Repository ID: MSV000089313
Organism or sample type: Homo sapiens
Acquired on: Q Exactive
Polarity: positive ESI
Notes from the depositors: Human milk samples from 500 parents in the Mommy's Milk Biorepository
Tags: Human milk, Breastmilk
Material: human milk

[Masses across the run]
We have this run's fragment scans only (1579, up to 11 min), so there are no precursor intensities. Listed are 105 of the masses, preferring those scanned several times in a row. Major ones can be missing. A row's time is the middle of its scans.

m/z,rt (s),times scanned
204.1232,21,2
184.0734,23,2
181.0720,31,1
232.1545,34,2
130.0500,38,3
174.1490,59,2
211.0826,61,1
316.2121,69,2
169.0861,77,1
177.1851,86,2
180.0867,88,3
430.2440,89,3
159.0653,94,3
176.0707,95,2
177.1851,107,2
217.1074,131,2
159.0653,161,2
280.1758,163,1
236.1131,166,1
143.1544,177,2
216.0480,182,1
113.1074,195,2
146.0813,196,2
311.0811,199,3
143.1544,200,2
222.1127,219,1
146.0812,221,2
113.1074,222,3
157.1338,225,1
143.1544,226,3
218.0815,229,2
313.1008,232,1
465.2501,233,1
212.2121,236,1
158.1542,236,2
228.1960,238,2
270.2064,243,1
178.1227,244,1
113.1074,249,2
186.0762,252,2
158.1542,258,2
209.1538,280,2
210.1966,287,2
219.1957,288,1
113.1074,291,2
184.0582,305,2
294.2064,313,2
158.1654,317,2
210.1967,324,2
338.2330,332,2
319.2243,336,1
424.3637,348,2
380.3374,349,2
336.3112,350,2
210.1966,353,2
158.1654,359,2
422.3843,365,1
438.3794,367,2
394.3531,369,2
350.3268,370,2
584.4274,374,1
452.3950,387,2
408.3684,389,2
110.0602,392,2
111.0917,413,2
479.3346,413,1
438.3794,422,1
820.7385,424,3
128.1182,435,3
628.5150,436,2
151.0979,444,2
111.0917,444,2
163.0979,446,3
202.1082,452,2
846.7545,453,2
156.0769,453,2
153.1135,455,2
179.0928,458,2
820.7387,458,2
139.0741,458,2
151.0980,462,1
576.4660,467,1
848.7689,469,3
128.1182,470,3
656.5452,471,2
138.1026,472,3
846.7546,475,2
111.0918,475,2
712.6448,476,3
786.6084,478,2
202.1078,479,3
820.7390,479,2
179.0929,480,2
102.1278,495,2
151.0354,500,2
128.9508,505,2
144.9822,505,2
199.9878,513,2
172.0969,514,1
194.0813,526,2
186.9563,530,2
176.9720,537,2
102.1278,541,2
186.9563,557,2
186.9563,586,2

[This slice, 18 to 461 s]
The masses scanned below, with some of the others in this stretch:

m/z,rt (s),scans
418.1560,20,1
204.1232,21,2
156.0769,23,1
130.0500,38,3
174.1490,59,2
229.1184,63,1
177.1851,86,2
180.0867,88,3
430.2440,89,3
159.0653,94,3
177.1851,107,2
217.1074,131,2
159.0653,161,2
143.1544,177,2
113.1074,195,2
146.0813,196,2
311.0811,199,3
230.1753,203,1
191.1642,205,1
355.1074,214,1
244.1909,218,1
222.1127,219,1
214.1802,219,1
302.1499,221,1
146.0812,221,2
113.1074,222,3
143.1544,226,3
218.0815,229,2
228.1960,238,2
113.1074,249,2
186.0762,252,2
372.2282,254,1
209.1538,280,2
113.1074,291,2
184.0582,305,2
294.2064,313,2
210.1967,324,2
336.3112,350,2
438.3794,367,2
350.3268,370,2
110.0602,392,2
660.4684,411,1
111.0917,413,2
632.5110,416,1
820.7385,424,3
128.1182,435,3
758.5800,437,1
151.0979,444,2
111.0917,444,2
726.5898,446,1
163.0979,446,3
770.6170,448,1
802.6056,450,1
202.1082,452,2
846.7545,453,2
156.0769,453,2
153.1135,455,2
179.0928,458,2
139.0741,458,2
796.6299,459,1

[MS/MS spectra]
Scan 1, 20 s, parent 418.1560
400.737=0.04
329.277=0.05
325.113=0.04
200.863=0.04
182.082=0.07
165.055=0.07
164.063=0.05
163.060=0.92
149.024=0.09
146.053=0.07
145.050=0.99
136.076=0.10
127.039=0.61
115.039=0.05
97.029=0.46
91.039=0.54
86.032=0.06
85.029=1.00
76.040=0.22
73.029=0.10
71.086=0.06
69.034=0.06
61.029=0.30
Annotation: The ion is C14H28NO13+.
Fragment ions: m/z 325.113 C12H21O10+ loss of C2H7NO3; m/z 182.082 C9H12NO3+; m/z 165.055 C9H9O3+; m/z 163.060 C6H11O5+; m/z 149.024 C8H5O3+; m/z 145.050 C6H9O4+; m/z 127.039 C6H7O3+; m/z 115.039 C5H7O3+; m/z 97.029 C5H5O2+; m/z 91.039 C3H7O3+; m/z 85.029 C4H5O2+; m/z 73.029 C3H5O2+; m/z 71.086 C5H11+; m/z 69.034 C4H5O+; m/z 61.029 C2H5O2+

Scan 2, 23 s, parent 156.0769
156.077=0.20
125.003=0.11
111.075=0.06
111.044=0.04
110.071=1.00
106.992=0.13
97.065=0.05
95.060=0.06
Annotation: C6H9N3O2, seen as [M+H]+; assigned to histidine, NC(Cc1c[nH]cn1)C(=O)O. Likely class: Carboxylic acids and derivatives.
Possible structures for C6H9N3O2 [M+H]+ (probability): histidine, NC(Cc1c[nH]cn1)C(=O)O 0.91; other 0.09
Fragment ions: m/z 156.077 C6H10N3O2+ precursor; m/z 110.071 C5H8N3+ histidine immonium; m/z 95.060 C5H7N2+ loss of CH3NO2

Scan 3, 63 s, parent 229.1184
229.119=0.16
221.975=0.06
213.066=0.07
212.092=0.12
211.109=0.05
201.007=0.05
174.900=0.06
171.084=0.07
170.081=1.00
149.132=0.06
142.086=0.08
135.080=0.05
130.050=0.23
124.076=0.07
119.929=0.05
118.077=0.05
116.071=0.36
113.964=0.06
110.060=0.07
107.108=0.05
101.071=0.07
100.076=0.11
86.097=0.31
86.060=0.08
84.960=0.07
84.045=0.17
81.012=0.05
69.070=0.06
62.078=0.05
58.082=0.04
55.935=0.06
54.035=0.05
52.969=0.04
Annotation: Best ion formula, uncertain: C10H17N2O4+. This ion alone may not settle the call.
Fragment ions: m/z 229.119 C10H17N2O4+ precursor; m/z 212.092 C10H14NO4+ loss of NH3; m/z 170.081 C8H12NO3+ loss of C2H5NO; m/z 142.086 C7H12NO2+ loss of C3H5NO2; m/z 135.080 C9H11O+ loss of CH6N2O3; m/z 130.050 C5H8NO3+ loss of C5H9NO; m/z 124.076 C7H10NO+; m/z 116.071 C5H10NO2+; m/z 110.060 C6H8NO+; m/z 101.071 C4H9N2O+; m/z 100.076 C5H10NO+; m/z 86.097 C5H12N+; m/z 86.060 C4H8NO+; m/z 84.045 C4H6NO+; m/z 69.070 C5H9+; m/z 54.035 C3H4N+

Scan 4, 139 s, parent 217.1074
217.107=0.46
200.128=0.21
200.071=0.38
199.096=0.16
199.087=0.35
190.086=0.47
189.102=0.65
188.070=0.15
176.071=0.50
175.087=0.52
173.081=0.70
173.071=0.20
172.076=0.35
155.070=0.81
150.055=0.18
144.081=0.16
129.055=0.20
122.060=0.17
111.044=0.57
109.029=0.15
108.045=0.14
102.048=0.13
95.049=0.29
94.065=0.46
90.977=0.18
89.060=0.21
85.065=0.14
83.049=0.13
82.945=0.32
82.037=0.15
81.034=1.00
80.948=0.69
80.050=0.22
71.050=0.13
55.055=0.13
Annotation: Best ion formula, uncertain: C10H17O5+. This scan alone may not settle the call.

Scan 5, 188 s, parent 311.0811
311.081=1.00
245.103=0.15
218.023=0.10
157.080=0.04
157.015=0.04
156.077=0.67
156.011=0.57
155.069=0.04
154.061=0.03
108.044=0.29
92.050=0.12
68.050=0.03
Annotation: Neutral formula C12H14N4O4S ([M+H]+); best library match Sulfadimethoxine, SMILES O=S(=O)(Nc1cc(OC)nc(OC)n1)c1ccc(N)cc1. The isomer Sulfadoxine (COc1ncnc(NS(=O)(=O)c2ccc(N)cc2)c1OC) fits about as well. Class: Benzenoids / Benzene and substituted derivatives.
Fragment ions: m/z 311.081 C12H15N4O4S+ precursor; m/z 245.103 C12H13N4O2+ loss of H2O2S; m/z 218.023 C6H8N3O4S+ loss of C6H7N; m/z 156.077 C6H10N3O2+; m/z 156.011 C6H6NO2S+; m/z 154.061 C6H8N3O2+; m/z 108.044 C6H6NO+; m/z 92.050 C6H6N+

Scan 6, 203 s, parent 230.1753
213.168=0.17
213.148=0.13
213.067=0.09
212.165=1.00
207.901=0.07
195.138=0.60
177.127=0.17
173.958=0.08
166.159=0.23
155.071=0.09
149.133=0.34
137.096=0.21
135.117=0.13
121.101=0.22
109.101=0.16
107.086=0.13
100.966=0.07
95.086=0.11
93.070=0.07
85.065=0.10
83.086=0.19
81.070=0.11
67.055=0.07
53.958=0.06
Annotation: The ion is C12H24NO3+.
Fragment ions: m/z 213.148 C12H21O3+ loss of NH3; m/z 212.165 C12H22NO2+ loss of H2O; m/z 195.138 C12H19O2+ loss of H2O + NH3; m/z 177.127 C12H17O+ loss of 2 H2O + NH3; m/z 166.159 C11H20N+ loss of CH2O2 + H2O; m/z 149.133 C11H17+; m/z 137.096 C9H13O+; m/z 135.117 C10H15+; m/z 121.101 C9H13+; m/z 109.101 C8H13+; m/z 107.086 C8H11+; m/z 95.086 C7H11+; m/z 93.070 C7H9+; m/z 85.065 C5H9O+; m/z 83.086 C6H11+; m/z 81.070 C6H9+; m/z 67.055 C5H7+

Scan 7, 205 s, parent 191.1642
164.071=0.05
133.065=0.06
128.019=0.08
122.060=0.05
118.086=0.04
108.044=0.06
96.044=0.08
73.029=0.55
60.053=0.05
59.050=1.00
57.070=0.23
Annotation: Likely formula C10H22O3 ([M+H]+, ion C10H23O3+). Likely class: Organooxygen compounds.
Possible structures for C10H22O3 [M+H]+ (probability): 1-(1-butoxypropan-2-yloxy)propan-2-ol, CCCCOCC(C)OCC(C)O 0.22; 2-(2-butoxypropoxy)propan-1-ol, CCCCOC(C)COC(C)CO 0.06; 3-(3-butoxypropoxy)propan-1-ol, CCCCOCCCOCCCO (in silico) 0.04; other 0.68
Fragment ions: m/z 73.029 C3H5O2+; m/z 59.050 C3H7O+; m/z 57.070 C4H9+

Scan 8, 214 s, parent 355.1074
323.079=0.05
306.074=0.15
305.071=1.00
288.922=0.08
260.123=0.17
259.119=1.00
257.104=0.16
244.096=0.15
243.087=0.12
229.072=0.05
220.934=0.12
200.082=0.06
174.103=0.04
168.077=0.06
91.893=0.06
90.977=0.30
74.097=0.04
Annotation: Likely formula C14H18N4O5S ([M+H]+, ion C14H19N4O5S+).
Fragment ions: m/z 305.071 C13H13N4O3S+; m/z 259.119 C13H15N4O2+ loss of CH4O3S; m/z 257.104 C13H13N4O2+; m/z 244.096 C12H12N4O2+•; m/z 243.087 C12H11N4O2+; m/z 229.072 C11H9N4O2+; m/z 200.082 C11H10N3O+; m/z 174.103 C10H12N3+; m/z 168.077 C7H10N3O2+; m/z 74.097 C4H12N+

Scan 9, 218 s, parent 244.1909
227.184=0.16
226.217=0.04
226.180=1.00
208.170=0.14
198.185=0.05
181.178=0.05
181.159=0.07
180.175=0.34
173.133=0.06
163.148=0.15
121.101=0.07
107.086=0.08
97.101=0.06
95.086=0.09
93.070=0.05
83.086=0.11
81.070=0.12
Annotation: Likely formula C13H25NO3 ([M+H]+, ion C13H26NO3+).
Possible structures for C13H25NO3 [M+H]+ (probability): 13-amino-13-oxotridecanoic acid, NC(=O)CCCCCCCCCCCC(=O)O (in silico) 0.21; other 0.79
Fragment ions: m/z 226.180 C13H24NO2+ loss of H2O; m/z 208.170 C13H22NO+ loss of 2 H2O; m/z 198.185 C12H24NO+ loss of CH2O2; m/z 181.159 C12H21O+ loss of CH5NO2; m/z 180.175 C12H22N+ loss of CH2O2 + H2O; m/z 173.133 C13H17+; m/z 163.148 C12H19+; m/z 121.101 C9H13+; m/z 107.086 C8H11+; m/z 97.101 C7H13+; m/z 95.086 C7H11+; m/z 93.070 C7H9+; m/z 83.086 C6H11+; m/z 81.070 C6H9+

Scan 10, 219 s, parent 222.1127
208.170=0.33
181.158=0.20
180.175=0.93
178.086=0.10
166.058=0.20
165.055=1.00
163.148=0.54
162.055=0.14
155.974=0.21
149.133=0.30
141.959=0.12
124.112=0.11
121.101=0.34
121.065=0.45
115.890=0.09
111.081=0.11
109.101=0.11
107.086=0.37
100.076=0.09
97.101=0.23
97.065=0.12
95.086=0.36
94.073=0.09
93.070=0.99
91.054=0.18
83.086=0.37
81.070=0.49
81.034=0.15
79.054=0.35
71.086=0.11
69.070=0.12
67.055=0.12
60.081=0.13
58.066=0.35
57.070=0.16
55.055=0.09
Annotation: The ion is C12H16NO3+.
Fragment ions: m/z 178.086 C10H12NO2+ loss of C2H4O; m/z 165.055 C9H9O3+ loss of C3H7N; m/z 162.055 C9H8NO2+ loss of C3H8O; m/z 124.112 C8H14N+ loss of C4H2O3; m/z 121.101 C9H13+; m/z 121.065 C8H9O+; m/z 111.081 C7H11O+; m/z 109.101 C8H13+; m/z 107.086 C8H11+; m/z 100.076 C5H10NO+; m/z 97.101 C7H13+; m/z 97.065 C6H9O+; m/z 95.086 C7H11+; m/z 93.070 C7H9+; m/z 91.054 C7H7+; m/z 83.086 C6H11+; m/z 81.070 C6H9+; m/z 81.034 C5H5O+; m/z 79.054 C6H7+; m/z 71.086 C5H11+; m/z 69.070 C5H9+; m/z 67.055 C5H7+; m/z 60.081 C3H10N+; m/z 58.066 C3H8N+; m/z 57.070 C4H9+; m/z 55.055 C4H7+

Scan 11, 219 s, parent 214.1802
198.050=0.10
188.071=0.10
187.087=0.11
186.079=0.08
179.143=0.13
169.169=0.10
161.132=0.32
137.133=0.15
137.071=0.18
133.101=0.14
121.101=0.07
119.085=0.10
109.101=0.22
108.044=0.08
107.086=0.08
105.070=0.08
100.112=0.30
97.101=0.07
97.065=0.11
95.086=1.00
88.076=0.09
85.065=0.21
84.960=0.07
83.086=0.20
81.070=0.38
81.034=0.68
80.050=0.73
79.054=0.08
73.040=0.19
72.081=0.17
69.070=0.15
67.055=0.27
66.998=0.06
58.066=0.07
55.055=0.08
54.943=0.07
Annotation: The ion is C12H24NO2+.
Fragment ions: m/z 179.143 C12H19O+ loss of H2O + NH3; m/z 161.132 C12H17+ loss of 2 H2O + NH3; m/z 137.133 C10H17+ loss of C2H7NO2; m/z 133.101 C10H13+; m/z 121.101 C9H13+; m/z 119.085 C9H11+; m/z 109.101 C8H13+; m/z 107.086 C8H11+; m/z 105.070 C8H9+; m/z 97.101 C7H13+; m/z 97.065 C6H9O+; m/z 95.086 C7H11+; m/z 85.065 C5H9O+; m/z 83.086 C6H11+; m/z 81.070 C6H9+; m/z 81.034 C5H5O+; m/z 79.054 C6H7+; m/z 69.070 C5H9+; m/z 67.055 C5H7+; m/z 55.055 C4H7+

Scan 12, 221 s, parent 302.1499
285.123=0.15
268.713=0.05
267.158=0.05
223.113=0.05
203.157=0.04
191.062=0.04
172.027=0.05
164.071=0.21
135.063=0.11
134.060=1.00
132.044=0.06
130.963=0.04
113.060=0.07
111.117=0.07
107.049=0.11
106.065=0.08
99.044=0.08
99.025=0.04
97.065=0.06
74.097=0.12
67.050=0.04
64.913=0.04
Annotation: Likely formula C16H16N2O3 ([M+NH4]+, ion C16H20N3O3+).
Possible structures for C16H16N2O3 [M+NH4]+ (probability): COC(=O)Nc1ccc(Cc2ccc(NC=O)cc2)cc1 (in silico) 0.19; other 0.81
Fragment ions: m/z 285.123 C16H17N2O3+ loss of NH3; m/z 164.071 C9H10NO2+; m/z 134.060 C8H8NO+; m/z 132.044 C8H6NO+; m/z 113.060 C6H9O2+; m/z 111.117 C8H15+; m/z 107.049 C7H7O+; m/z 106.065 C7H8N+; m/z 99.044 C5H7O2+; m/z 97.065 C6H9O+; m/z 74.097 C4H12N+

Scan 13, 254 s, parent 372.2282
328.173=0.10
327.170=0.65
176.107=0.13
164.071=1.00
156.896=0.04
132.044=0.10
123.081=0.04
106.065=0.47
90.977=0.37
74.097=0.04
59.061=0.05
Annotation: C21H30N3O3+ fits the precursor's mass; [M+H]+ of C21H29N3O3. Structure not assigned.
Fragment ions: m/z 327.170 C19H23N2O3+ loss of C2H7N; m/z 176.107 C11H14NO+; m/z 164.071 C9H10NO2+; m/z 132.044 C8H6NO+; m/z 123.081 C8H11O+; m/z 106.065 C7H8N+; m/z 74.097 C4H12N+; m/z 59.061 C2H7N2+

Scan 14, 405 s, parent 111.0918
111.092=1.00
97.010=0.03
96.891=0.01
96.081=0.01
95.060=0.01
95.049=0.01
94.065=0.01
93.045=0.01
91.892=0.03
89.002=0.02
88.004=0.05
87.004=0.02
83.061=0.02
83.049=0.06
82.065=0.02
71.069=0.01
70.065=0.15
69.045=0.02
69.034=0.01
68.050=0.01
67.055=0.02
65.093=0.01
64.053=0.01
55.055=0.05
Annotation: The ion is C6H11N2+. This scan alone may not settle the call.
Fragment ions: m/z 111.092 C6H11N2+ precursor; m/z 95.060 C5H7N2+ loss of CH4; m/z 94.065 C6H8N+ loss of NH3; m/z 83.061 C4H7N2+ loss of C2H4; m/z 82.065 C5H8N+ loss of CH3N; m/z 70.065 C4H8N+ loss of C2H3N; m/z 69.045 C3H5N2+ loss of C3H6; m/z 68.050 C4H6N+ loss of C2H5N; m/z 67.055 C5H7+ loss of CH4N2; m/z 55.055 C4H7+ loss of C2H4N2

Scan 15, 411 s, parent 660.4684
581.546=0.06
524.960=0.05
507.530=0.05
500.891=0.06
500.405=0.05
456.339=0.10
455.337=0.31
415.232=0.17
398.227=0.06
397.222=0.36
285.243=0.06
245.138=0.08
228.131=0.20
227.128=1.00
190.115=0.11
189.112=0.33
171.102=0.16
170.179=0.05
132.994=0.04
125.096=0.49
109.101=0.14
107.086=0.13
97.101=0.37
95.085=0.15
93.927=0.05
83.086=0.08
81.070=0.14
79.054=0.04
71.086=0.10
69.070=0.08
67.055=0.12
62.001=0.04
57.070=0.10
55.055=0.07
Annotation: Likely formula C35H62O10 ([M+NH4]+, ion C35H66NO10+).
Fragment ions: m/z 455.337 C26H47O6+; m/z 415.232 C21H35O8+; m/z 285.243 C17H33O3+; m/z 245.138 C12H21O5+; m/z 227.128 C12H19O4+; m/z 189.112 C9H17O4+; m/z 171.102 C9H15O3+; m/z 125.096 C8H13O+; m/z 109.101 C8H13+; m/z 107.086 C8H11+; m/z 97.101 C7H13+; m/z 95.085 C7H11+; m/z 83.086 C6H11+; m/z 81.070 C6H9+; m/z 79.054 C6H7+; m/z 71.086 C5H11+; m/z 69.070 C5H9+; m/z 67.055 C5H7+; m/z 57.070 C4H9+; m/z 55.055 C4H7+

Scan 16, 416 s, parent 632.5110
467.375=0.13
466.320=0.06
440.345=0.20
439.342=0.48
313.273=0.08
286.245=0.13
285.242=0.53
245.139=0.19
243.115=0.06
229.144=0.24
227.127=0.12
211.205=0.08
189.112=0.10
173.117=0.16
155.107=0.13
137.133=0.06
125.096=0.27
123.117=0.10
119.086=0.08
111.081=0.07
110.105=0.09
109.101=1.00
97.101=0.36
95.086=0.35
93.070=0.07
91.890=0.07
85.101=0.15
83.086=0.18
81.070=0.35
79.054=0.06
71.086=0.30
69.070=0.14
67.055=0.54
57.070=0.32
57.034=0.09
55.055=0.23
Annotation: By mass alone: 173.117 C9H17O3+, 155.107 C9H15O2+, 137.133 C10H17+, 125.096 C8H13O+, 123.117 C9H15+, 119.086 C9H11+, 111.081 C7H11O+, 109.101 C8H13+, 97.101 C7H13+, 95.086 C7H11+, 93.070 C7H9+, 85.101 C6H13+, 83.086 C6H11+, 81.070 C6H9+, 79.054 C6H7+, 71.086 C5H11+, 69.070 C5H9+, 67.055 C5H7+. Formula candidates: C35H70NO8+ 0.26.

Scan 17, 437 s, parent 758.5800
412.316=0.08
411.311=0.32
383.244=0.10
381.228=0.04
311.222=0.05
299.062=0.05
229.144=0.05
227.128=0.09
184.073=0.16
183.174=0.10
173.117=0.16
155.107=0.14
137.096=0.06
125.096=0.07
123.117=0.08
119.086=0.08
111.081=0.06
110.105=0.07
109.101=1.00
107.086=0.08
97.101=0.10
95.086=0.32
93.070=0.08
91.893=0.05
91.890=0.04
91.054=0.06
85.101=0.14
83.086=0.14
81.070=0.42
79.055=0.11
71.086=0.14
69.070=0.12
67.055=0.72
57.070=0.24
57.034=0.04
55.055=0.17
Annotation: By mass alone: 173.117 C9H17O3+, 155.107 C9H15O2+, 137.096 C9H13O+, 125.096 C8H13O+, 123.117 C9H15+, 119.086 C9H11+, 111.081 C7H11O+, 109.101 C8H13+, 107.086 C8H11+, 97.101 C7H13+, 95.086 C7H11+, 93.070 C7H9+, 91.054 C7H7+, 85.101 C6H13+, 83.086 C6H11+, 81.070 C6H9+, 79.055 C6H7+, 71.086 C5H11+, 69.070 C5H9+, 67.055 C5H7+, 57.070 C4H9+, 55.055 C4H7+. Formula candidates: C42H80NO10+ 0.22.

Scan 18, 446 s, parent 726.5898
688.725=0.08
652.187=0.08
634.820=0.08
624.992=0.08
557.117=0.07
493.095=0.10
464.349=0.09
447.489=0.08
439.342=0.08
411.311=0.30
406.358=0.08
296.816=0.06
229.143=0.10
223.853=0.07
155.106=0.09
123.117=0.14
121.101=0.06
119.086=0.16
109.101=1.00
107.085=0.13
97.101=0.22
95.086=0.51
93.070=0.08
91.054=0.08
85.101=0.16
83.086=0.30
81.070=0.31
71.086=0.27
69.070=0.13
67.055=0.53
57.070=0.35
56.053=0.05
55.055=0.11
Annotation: By mass alone: 155.106 C9H15O2+, 123.117 C9H15+, 121.101 C9H13+, 119.086 C9H11+, 109.101 C8H13+, 107.085 C8H11+, 97.101 C7H13+, 95.086 C7H11+, 93.070 C7H9+, 91.054 C7H7+, 85.101 C6H13+, 83.086 C6H11+, 81.070 C6H9+, 71.086 C5H11+, 69.070 C5H9+, 67.055 C5H7+, 57.070 C4H9+, 55.055 C4H7+. Formula candidates: C42H80NO8+ 0.36.

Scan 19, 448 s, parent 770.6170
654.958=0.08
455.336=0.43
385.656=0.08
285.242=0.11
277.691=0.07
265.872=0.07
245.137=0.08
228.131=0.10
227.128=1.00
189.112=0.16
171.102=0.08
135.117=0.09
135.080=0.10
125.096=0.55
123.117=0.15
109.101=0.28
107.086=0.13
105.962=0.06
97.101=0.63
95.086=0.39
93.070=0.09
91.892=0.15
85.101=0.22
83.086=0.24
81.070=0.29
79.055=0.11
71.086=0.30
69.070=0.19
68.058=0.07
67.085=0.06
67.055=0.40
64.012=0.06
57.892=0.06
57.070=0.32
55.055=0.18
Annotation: By mass alone: 171.102 C9H15O3+, 135.117 C10H15+, 135.080 C9H11O+, 125.096 C8H13O+, 123.117 C9H15+, 109.101 C8H13+, 107.086 C8H11+, 97.101 C7H13+, 95.086 C7H11+, 93.070 C7H9+, 85.101 C6H13+, 83.086 C6H11+, 81.070 C6H9+, 79.055 C6H7+, 71.086 C5H11+, 69.070 C5H9+, 67.055 C5H7+.

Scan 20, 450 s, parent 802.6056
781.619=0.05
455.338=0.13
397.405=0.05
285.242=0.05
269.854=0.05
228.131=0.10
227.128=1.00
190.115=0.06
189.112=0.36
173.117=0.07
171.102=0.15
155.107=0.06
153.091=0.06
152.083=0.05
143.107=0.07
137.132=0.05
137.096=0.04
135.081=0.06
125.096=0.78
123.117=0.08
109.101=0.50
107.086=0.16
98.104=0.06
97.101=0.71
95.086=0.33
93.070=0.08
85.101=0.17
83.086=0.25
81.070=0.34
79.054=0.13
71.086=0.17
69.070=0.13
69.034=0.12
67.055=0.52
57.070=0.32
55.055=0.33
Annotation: By mass alone: 173.117 C9H17O3+, 171.102 C9H15O3+, 155.107 C9H15O2+, 143.107 C8H15O2+, 135.081 C9H11O+, 125.096 C8H13O+, 123.117 C9H15+, 109.101 C8H13+, 107.086 C8H11+, 97.101 C7H13+, 95.086 C7H11+, 93.070 C7H9+, 85.101 C6H13+, 83.086 C6H11+, 81.070 C6H9+, 79.054 C6H7+, 71.086 C5H11+, 69.070 C5H9+, 69.034 C4H5O+, 67.055 C5H7+, 57.070 C4H9+.

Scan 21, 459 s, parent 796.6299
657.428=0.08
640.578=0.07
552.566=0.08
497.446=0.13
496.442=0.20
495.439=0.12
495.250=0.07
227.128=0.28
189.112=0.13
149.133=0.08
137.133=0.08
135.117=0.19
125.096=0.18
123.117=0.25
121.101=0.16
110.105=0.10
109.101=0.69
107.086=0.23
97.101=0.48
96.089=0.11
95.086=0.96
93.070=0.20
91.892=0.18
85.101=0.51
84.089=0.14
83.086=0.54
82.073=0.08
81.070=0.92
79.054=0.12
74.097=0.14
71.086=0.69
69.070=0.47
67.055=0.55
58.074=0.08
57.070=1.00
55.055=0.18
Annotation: By mass alone: 149.133 C11H17+, 137.133 C10H17+, 135.117 C10H15+, 125.096 C8H13O+, 123.117 C9H15+, 121.101 C9H13+, 109.101 C8H13+, 107.086 C8H11+, 97.101 C7H13+, 95.086 C7H11+, 93.070 C7H9+, 85.101 C6H13+, 83.086 C6H11+, 81.070 C6H9+, 79.054 C6H7+, 74.097 C4H12N+, 71.086 C5H11+, 69.070 C5H9+, 67.055 C5H7+, 55.055 C4H7+.

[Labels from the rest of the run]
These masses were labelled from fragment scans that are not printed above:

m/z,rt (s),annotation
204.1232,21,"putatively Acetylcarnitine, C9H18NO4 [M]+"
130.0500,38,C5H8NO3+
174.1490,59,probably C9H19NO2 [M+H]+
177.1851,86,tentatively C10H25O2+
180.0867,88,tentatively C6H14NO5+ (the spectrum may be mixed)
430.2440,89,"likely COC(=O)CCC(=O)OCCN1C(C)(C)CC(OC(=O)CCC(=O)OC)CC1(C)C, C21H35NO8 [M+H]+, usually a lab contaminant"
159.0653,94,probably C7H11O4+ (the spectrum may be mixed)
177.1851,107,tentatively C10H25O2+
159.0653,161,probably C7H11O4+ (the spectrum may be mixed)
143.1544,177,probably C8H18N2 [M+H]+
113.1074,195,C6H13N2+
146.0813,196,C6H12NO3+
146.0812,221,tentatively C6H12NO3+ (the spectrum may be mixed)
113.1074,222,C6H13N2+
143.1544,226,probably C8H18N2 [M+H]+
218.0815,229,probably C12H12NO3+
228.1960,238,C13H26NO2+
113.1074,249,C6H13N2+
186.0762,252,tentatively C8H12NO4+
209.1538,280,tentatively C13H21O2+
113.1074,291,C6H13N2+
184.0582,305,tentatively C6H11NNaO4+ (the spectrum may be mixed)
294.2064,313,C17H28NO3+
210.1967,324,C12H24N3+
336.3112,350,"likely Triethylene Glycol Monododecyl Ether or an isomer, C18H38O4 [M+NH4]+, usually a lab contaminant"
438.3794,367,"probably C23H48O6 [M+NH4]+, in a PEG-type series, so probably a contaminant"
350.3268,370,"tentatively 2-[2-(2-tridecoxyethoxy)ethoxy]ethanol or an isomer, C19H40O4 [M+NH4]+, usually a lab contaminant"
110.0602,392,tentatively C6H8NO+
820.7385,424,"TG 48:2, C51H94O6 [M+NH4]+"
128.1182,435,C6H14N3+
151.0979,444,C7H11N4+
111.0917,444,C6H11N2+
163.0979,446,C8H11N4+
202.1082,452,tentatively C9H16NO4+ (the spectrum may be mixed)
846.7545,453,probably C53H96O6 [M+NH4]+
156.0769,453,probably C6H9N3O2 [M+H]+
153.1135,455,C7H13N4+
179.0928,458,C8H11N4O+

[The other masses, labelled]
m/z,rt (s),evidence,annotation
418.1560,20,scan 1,C14H28NO13+
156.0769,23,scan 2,"histidine, C6H9N3O2 [M+H]+"
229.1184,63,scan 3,tentatively C10H17N2O4+
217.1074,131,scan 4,tentatively C10H17O5+
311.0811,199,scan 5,"putatively Sulfadimethoxine or an isomer, C12H14N4O4S [M+H]+, often an added standard"
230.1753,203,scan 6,C12H24NO3+
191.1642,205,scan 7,probably C10H22O3 [M+H]+
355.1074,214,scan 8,probably C14H18N4O5S [M+H]+
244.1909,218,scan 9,probably C13H25NO3 [M+H]+
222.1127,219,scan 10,C12H16NO3+
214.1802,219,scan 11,C12H24NO2+
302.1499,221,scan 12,probably C16H16N2O3 [M+NH4]+
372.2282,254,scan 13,probably C21H29N3O3 [M+H]+
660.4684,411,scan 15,probably C35H62O10 [M+NH4]+
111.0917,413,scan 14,probably C6H11N2+
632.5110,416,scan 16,unknown
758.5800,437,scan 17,unknown
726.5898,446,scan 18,unknown
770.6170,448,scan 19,unknown
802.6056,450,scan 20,unknown
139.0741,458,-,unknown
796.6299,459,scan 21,unknown